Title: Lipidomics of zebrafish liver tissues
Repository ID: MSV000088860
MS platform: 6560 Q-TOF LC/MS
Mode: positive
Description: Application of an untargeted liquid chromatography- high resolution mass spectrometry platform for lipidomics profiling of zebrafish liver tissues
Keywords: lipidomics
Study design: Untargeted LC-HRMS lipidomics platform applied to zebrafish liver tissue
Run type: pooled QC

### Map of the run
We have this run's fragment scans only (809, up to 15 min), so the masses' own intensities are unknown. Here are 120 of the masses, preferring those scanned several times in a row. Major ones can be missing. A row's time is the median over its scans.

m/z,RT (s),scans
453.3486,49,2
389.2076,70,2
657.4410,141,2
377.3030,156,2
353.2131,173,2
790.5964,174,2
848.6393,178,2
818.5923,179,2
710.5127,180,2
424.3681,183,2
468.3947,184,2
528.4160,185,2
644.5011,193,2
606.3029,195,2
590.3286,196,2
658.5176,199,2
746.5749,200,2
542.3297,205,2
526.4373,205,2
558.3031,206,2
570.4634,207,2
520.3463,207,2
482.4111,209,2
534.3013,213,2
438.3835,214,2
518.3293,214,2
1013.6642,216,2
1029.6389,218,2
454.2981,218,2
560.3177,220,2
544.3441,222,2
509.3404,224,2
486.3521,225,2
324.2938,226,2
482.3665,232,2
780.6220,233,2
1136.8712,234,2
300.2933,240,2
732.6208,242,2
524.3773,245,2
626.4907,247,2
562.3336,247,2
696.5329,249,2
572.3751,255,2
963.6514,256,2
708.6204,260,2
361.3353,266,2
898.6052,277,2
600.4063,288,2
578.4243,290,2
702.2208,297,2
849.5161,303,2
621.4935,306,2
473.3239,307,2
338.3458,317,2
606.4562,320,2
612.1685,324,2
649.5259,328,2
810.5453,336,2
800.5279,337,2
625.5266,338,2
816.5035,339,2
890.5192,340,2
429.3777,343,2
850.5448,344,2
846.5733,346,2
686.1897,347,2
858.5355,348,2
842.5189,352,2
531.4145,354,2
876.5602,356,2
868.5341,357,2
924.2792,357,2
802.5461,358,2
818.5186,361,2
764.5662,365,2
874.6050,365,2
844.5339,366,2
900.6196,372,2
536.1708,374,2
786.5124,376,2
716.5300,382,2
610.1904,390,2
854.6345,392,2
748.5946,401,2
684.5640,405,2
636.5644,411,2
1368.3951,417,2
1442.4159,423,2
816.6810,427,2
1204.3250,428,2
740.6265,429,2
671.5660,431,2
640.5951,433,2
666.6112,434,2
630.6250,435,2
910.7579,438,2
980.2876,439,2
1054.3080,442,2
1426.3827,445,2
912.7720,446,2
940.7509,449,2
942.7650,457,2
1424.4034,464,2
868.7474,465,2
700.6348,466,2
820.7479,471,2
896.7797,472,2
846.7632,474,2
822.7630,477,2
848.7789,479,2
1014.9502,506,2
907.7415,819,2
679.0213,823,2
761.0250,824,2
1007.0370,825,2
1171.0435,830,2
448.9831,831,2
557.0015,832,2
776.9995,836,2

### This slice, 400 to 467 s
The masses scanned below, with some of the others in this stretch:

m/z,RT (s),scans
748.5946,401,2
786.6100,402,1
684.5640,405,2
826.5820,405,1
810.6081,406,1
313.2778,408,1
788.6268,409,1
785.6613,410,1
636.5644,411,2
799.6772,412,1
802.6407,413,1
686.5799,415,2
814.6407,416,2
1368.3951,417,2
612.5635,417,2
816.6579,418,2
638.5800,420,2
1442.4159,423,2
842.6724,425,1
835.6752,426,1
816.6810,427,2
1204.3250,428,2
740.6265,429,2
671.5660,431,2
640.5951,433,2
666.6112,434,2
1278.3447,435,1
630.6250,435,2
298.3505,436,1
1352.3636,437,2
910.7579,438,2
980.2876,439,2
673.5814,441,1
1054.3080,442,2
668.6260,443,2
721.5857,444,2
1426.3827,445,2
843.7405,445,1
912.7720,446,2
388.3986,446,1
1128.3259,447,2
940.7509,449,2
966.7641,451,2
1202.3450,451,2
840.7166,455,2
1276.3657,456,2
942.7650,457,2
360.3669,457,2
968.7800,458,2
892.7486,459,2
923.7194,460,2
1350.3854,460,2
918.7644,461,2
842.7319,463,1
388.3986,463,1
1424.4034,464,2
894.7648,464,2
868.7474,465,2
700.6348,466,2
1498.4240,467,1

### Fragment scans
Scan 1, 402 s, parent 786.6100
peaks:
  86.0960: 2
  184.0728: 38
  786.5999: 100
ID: The ion is C44H85NO8P+.
Annotated peaks: 786.5999 precursor | 184.0728 C5H15NO4P+ | 86.0960 C5H12N+

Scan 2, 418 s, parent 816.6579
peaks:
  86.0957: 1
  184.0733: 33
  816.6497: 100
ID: C46H91NO8P+; most likely C46H90NO8P as [M+H]+. No structure assigned.
Annotated peaks: 816.6497 precursor | 184.0733 C5H15NO4P+

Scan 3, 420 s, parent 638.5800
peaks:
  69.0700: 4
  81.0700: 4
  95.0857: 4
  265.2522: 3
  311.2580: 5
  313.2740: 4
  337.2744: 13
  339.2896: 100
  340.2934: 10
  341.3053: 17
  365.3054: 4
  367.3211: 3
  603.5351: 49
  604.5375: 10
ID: Level 3: DG 18:1_18:1 | C39H72O5 | [M+NH4]+.
Annotated peaks: 603.5351 C39H71O4+ | 341.3053 C21H41O3+ | 339.2896 C21H39O3+ | 337.2744 C21H37O3+ | 311.2580 C19H35O3+ | 69.0700 C5H9+

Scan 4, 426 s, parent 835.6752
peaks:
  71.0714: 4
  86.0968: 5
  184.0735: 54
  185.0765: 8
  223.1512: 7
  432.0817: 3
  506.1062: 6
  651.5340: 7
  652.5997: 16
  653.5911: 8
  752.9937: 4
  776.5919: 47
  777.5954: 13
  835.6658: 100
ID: The ion is C47H93N2NaO6P+.
Annotated peaks: 835.6658 precursor | 776.5919 C44H84NNaO6P+ | 653.5911 C41H78N2NaO2+ | 86.0968 C5H12N+

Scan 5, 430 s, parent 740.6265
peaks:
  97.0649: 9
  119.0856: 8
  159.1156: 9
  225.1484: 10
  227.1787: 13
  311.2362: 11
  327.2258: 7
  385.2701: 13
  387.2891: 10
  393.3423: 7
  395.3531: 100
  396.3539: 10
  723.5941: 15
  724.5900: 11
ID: C47H82NO5+; most likely C47H78O5 as [M+NH4]+. No structure assigned.
Annotated peaks: 724.5900 C46H78NO5+ | 723.5941 C47H79O5+ | 395.3531 C25H47O3+ | 387.2891 C25H39O3+ | 311.2362 C22H31O+ | 227.1787 C17H23+ | 225.1484 C13H21O3+ | 159.1156 C12H15+ | 119.0856 C9H11+ | 97.0649 C6H9O+

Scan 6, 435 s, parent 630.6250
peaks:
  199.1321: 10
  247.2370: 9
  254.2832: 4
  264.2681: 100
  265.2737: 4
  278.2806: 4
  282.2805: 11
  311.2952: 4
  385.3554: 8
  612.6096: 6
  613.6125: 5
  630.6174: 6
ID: Fragments are those of a ceramide. Mass fits Cer 18:1;O2/24:1, C42H81NO3, as [M+H-H2O]+.
Annotated peaks: 630.6174 precursor | 612.6096 C42H78NO+ | 282.2805 C18H36NO+ | 264.2681 C18H34N+ | 254.2832 C17H36N+

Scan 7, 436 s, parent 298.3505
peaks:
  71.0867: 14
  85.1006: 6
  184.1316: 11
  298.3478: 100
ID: Best ion formula, uncertain: C20H44N+. A better scan would help confirm this.

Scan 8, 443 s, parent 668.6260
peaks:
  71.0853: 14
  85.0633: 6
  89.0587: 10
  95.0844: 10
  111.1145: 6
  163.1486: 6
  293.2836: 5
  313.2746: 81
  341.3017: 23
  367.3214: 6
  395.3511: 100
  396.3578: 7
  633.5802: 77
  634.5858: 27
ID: Level 3: DG 16:0_22:1 | C41H78O5 | [M+NH4]+.
Annotated peaks: 633.5802 C41H77O4+ | 395.3511 C25H47O3+ | 367.3214 C23H43O3+ | 313.2746 C19H37O3+ | 293.2836 C20H37O+ | 163.1486 C12H19+ | 95.0844 C7H11+ | 71.0853 C5H11+

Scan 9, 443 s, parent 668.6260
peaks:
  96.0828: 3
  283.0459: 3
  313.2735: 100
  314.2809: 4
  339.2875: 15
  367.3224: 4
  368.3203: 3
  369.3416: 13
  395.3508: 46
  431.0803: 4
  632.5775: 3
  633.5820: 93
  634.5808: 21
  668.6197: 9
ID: DG 16:0_22:1, C41H78O5, [M+NH4]+; diacylglycerol by its class-specific fragments.
Annotated peaks: 668.6197 precursor | 633.5820 C41H77O4+ | 395.3508 C25H47O3+ | 339.2875 C21H39O3+ | 313.2735 C19H37O3+

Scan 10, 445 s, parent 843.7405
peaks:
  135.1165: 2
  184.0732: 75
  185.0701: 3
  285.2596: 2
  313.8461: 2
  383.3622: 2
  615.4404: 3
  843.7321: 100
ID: Lipid: SM 44:1;O2 (C49H99N2O6P, [M+H]+).
Annotated peaks: 843.7321 precursor | 184.0732 C5H15NO4P+

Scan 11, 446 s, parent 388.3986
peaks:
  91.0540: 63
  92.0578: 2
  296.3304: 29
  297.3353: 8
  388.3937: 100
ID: N-Benzyldimethylstearyl ammonium, CCCCCCCCCCCCCCCCCC[N+](C)(C)Cc1ccccc1 or a close isomer (C27H50N, [M]+).
Annotated peaks: 388.3937 precursor | 296.3304 C20H42N+ | 91.0540 C7H7+

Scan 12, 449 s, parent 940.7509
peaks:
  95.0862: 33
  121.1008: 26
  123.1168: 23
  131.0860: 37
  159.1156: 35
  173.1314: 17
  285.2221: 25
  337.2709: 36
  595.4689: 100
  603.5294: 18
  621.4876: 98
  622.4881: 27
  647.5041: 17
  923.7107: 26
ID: [M+NH4]+ of TG 58:12, C61H94O6 (rule-based lipid annotation).
Annotated peaks: 923.7107 C61H95O6+ | 647.5041 C43H67O4+ | 621.4876 C41H65O4+ | 595.4689 C39H63O4+ | 285.2221 C20H29O+ | 173.1314 C13H17+ | 159.1156 C12H15+ | 131.0860 C10H11+ | 123.1168 C9H15+ | 121.1008 C9H13+ | 95.0862 C7H11+

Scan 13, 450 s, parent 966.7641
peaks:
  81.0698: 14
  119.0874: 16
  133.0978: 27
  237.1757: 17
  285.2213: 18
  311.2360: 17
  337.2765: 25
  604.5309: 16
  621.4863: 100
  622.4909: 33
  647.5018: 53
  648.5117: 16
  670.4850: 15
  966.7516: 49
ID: The ion is C63H100NO6+.
Annotated peaks: 966.7516 precursor | 670.4850 C44H64NO4+ | 648.5117 C46H66NO+ | 647.5018 C43H67O4+ | 621.4863 C41H65O4+ | 604.5309 C38H70NO4+ | 337.2765 C24H35N+• | 311.2360 C22H31O+ | 285.2213 C20H29O+ | 81.0698 C6H9+

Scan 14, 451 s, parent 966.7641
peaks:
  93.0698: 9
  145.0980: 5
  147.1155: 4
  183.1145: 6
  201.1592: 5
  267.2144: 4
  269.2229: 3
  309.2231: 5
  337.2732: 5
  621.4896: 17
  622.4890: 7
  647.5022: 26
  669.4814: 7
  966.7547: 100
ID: The ion is C63H100NO6+. Likely class: Glycerolipids.
Annotated peaks: 966.7547 precursor | 647.5022 C43H67O4+ | 337.2732 C21H37O3+ | 93.0698 C7H9+

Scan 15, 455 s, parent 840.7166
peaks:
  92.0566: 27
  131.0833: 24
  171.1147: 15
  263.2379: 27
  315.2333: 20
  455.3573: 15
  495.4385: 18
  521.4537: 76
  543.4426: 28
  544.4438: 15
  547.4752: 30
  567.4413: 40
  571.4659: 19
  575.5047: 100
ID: The ion is C53H94NO6+.
Annotated peaks: 575.5047 C37H67O4+ | 567.4413 C37H59O4+ | 547.4752 C38H61NO+• | 543.4426 C35H59O4+ | 521.4537 C33H61O4+ | 495.4385 C31H59O4+ | 315.2333 C21H31O2+ | 263.2379 C18H31O+

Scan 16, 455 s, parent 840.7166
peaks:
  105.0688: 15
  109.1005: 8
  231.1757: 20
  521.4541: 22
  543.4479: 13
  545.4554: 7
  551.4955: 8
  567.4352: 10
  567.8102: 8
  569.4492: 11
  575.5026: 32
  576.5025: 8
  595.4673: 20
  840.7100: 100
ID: The ion is C53H94NO6+.
Annotated peaks: 840.7100 precursor | 575.5026 C37H67O4+ | 545.4554 C35H61O4+ | 521.4541 C33H61O4+ | 109.1005 C8H13+ | 105.0688 C8H9+

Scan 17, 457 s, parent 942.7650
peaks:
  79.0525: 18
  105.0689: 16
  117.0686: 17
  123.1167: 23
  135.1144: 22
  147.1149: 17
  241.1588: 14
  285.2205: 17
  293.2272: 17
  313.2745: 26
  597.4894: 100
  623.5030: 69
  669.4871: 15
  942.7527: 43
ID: [M+NH4]+ of TG 58:11, C61H96O6 (rule-based lipid annotation).
Annotated peaks: 942.7527 precursor | 669.4871 C45H65O4+ | 623.5030 C41H67O4+ | 597.4894 C39H65O4+ | 313.2745 C19H37O3+ | 293.2272 C22H29+ | 285.2205 C20H29O+ | 241.1588 C17H21O+ | 123.1167 C9H15+ | 105.0689 C8H9+

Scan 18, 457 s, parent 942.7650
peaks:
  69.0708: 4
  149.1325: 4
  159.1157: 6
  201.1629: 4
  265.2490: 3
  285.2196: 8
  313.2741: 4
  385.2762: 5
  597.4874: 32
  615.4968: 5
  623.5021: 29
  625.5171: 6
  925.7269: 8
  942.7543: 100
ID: Lipid: TG 58:11 (C61H96O6, [M+NH4]+).
Annotated peaks: 942.7543 precursor | 925.7269 C61H97O6+ | 625.5171 C41H69O4+ | 623.5021 C41H67O4+ | 615.4968 C39H67O5+ | 597.4874 C39H65O4+ | 385.2762 C28H35N+• | 313.2741 C19H37O3+ | 285.2196 C20H29O+ | 201.1629 C15H21+ | 159.1157 C12H15+ | 149.1325 C11H17+ | 69.0708 C5H9+

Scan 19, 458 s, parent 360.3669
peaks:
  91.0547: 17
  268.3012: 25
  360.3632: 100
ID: Cetalkonium, CCCCCCCCCCCCCCCC[N+](C)(C)Cc1ccccc1 or a close isomer (C25H46N, [M]+). Likely class: Benzene and substituted derivatives.
Annotated peaks: 360.3632 precursor | 268.3012 C18H38N+ | 91.0547 C7H7+
Ranked candidates for C25H46N [M]+: Cetalkonium, CCCCCCCCCCCCCCCC[N+](C)(C)Cc1ccccc1 (46%) | other (54%)

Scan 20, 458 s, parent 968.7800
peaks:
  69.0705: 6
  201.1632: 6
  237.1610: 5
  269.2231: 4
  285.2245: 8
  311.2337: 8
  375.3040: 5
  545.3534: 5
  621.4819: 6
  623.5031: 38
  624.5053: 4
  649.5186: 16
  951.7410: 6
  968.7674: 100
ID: triacylglycerol; TG 60:12; C63H98O6; [M+NH4]+.
Annotated peaks: 968.7674 precursor | 951.7410 C63H99O6+ | 649.5186 C43H69O4+ | 623.5031 C41H67O4+ | 375.3040 C28H39+ | 201.1632 C15H21+ | 69.0705 C5H9+

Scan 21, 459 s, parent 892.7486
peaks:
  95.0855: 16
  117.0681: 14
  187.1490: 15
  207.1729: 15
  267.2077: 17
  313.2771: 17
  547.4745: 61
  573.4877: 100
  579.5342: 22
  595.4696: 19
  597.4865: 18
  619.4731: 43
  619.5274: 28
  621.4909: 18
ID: The ion is C57H98NO6+.
Annotated peaks: 621.4909 C41H65O4+ | 619.5274 C39H71O5+ | 619.4731 C41H63O4+ | 597.4865 C39H65O4+ | 595.4696 C39H63O4+ | 579.5342 C37H71O4+ | 573.4877 C37H65O4+ | 313.2771 C22H35N+• | 207.1729 C14H23O+ | 187.1490 C14H19+ | 95.0855 C7H11+

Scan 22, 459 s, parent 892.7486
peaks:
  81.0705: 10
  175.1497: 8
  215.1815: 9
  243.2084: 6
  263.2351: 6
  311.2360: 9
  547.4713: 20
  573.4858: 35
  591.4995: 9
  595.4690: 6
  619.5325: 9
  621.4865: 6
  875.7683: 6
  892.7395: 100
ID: The ion is C57H98NO6+.
Annotated peaks: 892.7395 precursor | 621.4865 C41H65O4+ | 595.4690 C39H63O4+ | 591.4995 C37H67O5+ | 573.4858 C37H65O4+ | 547.4713 C35H63O4+ | 311.2360 C22H31O+ | 263.2351 C18H31O+ | 81.0705 C6H9+

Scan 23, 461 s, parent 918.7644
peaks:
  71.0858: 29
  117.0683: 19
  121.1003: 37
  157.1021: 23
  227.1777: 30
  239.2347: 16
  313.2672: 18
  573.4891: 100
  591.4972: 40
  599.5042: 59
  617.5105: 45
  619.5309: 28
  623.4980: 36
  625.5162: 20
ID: Lipid: TG 56:9 (C59H96O6, [M+NH4]+).
Annotated peaks: 625.5162 C41H69O4+ | 619.5309 C39H71O5+ | 617.5105 C39H69O5+ | 599.5042 C39H67O4+ | 591.4972 C37H67O5+ | 573.4891 C37H65O4+ | 227.1777 C17H23+ | 157.1021 C12H13+ | 121.1003 C9H13+ | 71.0858 C5H11+

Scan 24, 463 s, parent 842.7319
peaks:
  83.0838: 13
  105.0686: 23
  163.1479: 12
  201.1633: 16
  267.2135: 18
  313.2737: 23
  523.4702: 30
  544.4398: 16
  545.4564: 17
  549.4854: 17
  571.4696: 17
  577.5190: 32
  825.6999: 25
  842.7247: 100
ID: The ion is C53H96NO6+.
Annotated peaks: 842.7247 precursor | 825.6999 C53H93O6+ | 577.5190 C37H69O4+ | 571.4696 C37H63O4+ | 549.4854 C35H65O4+ | 545.4564 C35H61O4+ | 523.4702 C33H63O4+ | 313.2737 C19H37O3+ | 201.1633 C15H21+ | 163.1479 C12H19+

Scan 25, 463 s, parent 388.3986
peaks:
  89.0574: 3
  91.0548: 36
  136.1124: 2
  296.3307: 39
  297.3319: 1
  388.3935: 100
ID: N-Benzyldimethylstearyl ammonium, CCCCCCCCCCCCCCCCCC[N+](C)(C)Cc1ccccc1 or a close isomer (C27H50N, [M]+).
Annotated peaks: 388.3935 precursor | 296.3307 C20H42N+ | 136.1124 C9H14N+ | 91.0548 C7H7+

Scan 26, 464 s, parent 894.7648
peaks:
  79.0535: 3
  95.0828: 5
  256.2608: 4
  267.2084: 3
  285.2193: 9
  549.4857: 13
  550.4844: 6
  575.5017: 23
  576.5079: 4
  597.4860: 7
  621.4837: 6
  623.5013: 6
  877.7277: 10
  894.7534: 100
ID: The ion is C57H100NO6+.
Annotated peaks: 894.7534 precursor | 877.7277 C57H97O6+ | 623.5013 C41H67O4+ | 621.4837 C41H65O4+ | 597.4860 C39H65O4+ | 575.5017 C37H67O4+ | 550.4844 C34H64NO4+ | 549.4857 C35H65O4+ | 285.2193 C20H29O+ | 79.0535 C6H7+

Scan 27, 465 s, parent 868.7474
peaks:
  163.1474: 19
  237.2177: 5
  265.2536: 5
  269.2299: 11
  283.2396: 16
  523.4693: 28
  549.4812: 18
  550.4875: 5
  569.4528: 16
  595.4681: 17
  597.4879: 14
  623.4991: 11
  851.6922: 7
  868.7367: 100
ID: triacylglycerol; TG 52:6; C55H94O6; [M+NH4]+.
Annotated peaks: 868.7367 precursor | 623.4991 C41H67O4+ | 597.4879 C39H65O4+ | 595.4681 C39H63O4+ | 569.4528 C37H61O4+ | 523.4693 C33H63O4+ | 265.2536 C18H33O+ | 163.1474 C12H19+

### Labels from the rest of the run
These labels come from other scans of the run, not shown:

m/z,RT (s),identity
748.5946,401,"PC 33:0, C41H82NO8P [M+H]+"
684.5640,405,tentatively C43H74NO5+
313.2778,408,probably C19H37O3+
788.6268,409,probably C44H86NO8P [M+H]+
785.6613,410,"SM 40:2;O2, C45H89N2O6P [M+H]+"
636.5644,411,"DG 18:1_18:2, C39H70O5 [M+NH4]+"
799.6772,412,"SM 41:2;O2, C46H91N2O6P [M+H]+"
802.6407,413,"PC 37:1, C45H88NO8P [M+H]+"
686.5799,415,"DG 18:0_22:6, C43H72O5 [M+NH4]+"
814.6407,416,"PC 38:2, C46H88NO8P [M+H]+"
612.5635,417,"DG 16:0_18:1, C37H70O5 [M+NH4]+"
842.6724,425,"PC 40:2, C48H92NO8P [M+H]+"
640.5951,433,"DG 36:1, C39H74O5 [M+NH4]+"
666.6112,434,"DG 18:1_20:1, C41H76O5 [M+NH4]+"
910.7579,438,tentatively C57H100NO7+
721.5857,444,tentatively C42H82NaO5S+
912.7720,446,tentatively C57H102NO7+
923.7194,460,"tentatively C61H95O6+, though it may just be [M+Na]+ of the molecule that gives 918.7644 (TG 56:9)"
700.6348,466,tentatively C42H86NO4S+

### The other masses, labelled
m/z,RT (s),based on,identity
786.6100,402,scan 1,C44H85NO8P+
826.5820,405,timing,probably [M+K]+ of the molecule that gives 788.6268 (C44H86NO8P)
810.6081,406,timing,probably [M+Na]+ of the molecule that gives 788.6268 (C44H86NO8P)
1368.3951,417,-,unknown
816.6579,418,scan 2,probably C46H90NO8P [M+H]+
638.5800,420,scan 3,"DG 18:1_18:1, C39H72O5 [M+NH4]+"
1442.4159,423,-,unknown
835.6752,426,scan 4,C47H93N2NaO6P+
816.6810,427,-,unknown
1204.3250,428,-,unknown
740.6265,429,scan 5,probably C47H78O5 [M+NH4]+
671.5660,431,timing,probably [M+Na]+ of the molecule that gives 666.6112 (DG 18:1_20:1)
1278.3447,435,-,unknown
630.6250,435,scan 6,"Cer 18:1;O2/24:1, C42H81NO3 [M+H-H2O]+"
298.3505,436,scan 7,tentatively C20H44N+
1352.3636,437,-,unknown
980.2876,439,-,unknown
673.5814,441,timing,probably [M+Na]+ of the molecule that gives 668.6260 (DG 16:0_22:1)
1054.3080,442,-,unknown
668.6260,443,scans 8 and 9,"DG 16:0_22:1, C41H78O5 [M+NH4]+"
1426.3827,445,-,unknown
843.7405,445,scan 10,"SM 44:1;O2, C49H99N2O6P [M+H]+"
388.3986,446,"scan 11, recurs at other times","N-Benzyldimethylstearyl ammonium or an isomer, C27H50N [M]+, usually a lab contaminant (perhaps background, or a peak's tail)"
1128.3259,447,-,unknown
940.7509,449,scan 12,"TG 58:12, C61H94O6 [M+NH4]+"
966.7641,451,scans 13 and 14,C63H100NO6+
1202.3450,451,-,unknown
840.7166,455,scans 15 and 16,C53H94NO6+
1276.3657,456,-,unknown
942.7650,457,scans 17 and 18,"TG 58:11, C61H96O6 [M+NH4]+"
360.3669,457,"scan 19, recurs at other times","Cetalkonium or an isomer, C25H46N [M]+, usually a lab contaminant (perhaps background, or a peak's tail)"
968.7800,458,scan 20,"TG 60:12, C63H98O6 [M+NH4]+"
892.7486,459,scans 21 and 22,C57H98NO6+
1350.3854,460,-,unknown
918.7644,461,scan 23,"TG 56:9, C59H96O6 [M+NH4]+"
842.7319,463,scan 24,C53H96NO6+
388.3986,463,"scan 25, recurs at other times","N-Benzyldimethylstearyl ammonium or an isomer, C27H50N [M]+, usually a lab contaminant (perhaps background, or a peak's tail)"
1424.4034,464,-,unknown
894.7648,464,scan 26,C57H100NO6+
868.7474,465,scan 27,"TG 52:6, C55H94O6 [M+NH4]+"
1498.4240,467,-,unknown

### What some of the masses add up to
- At 409 s, 3 masses probably come from one molecule, C44H86NO8P: 788.6268 [M+H]+, 810.6081 [M+Na]+ and 826.5820 [M+K]+.
- At 434 s, 2 masses probably come from one molecule, DG 18:1_20:1 (C41H76O5): 666.6112 [M+NH4]+ and 671.5660 [M+Na]+.
- At 443 s, 2 masses probably come from one molecule, DG 16:0_22:1 (C41H78O5): 668.6260 [M+NH4]+ and 673.5814 [M+Na]+.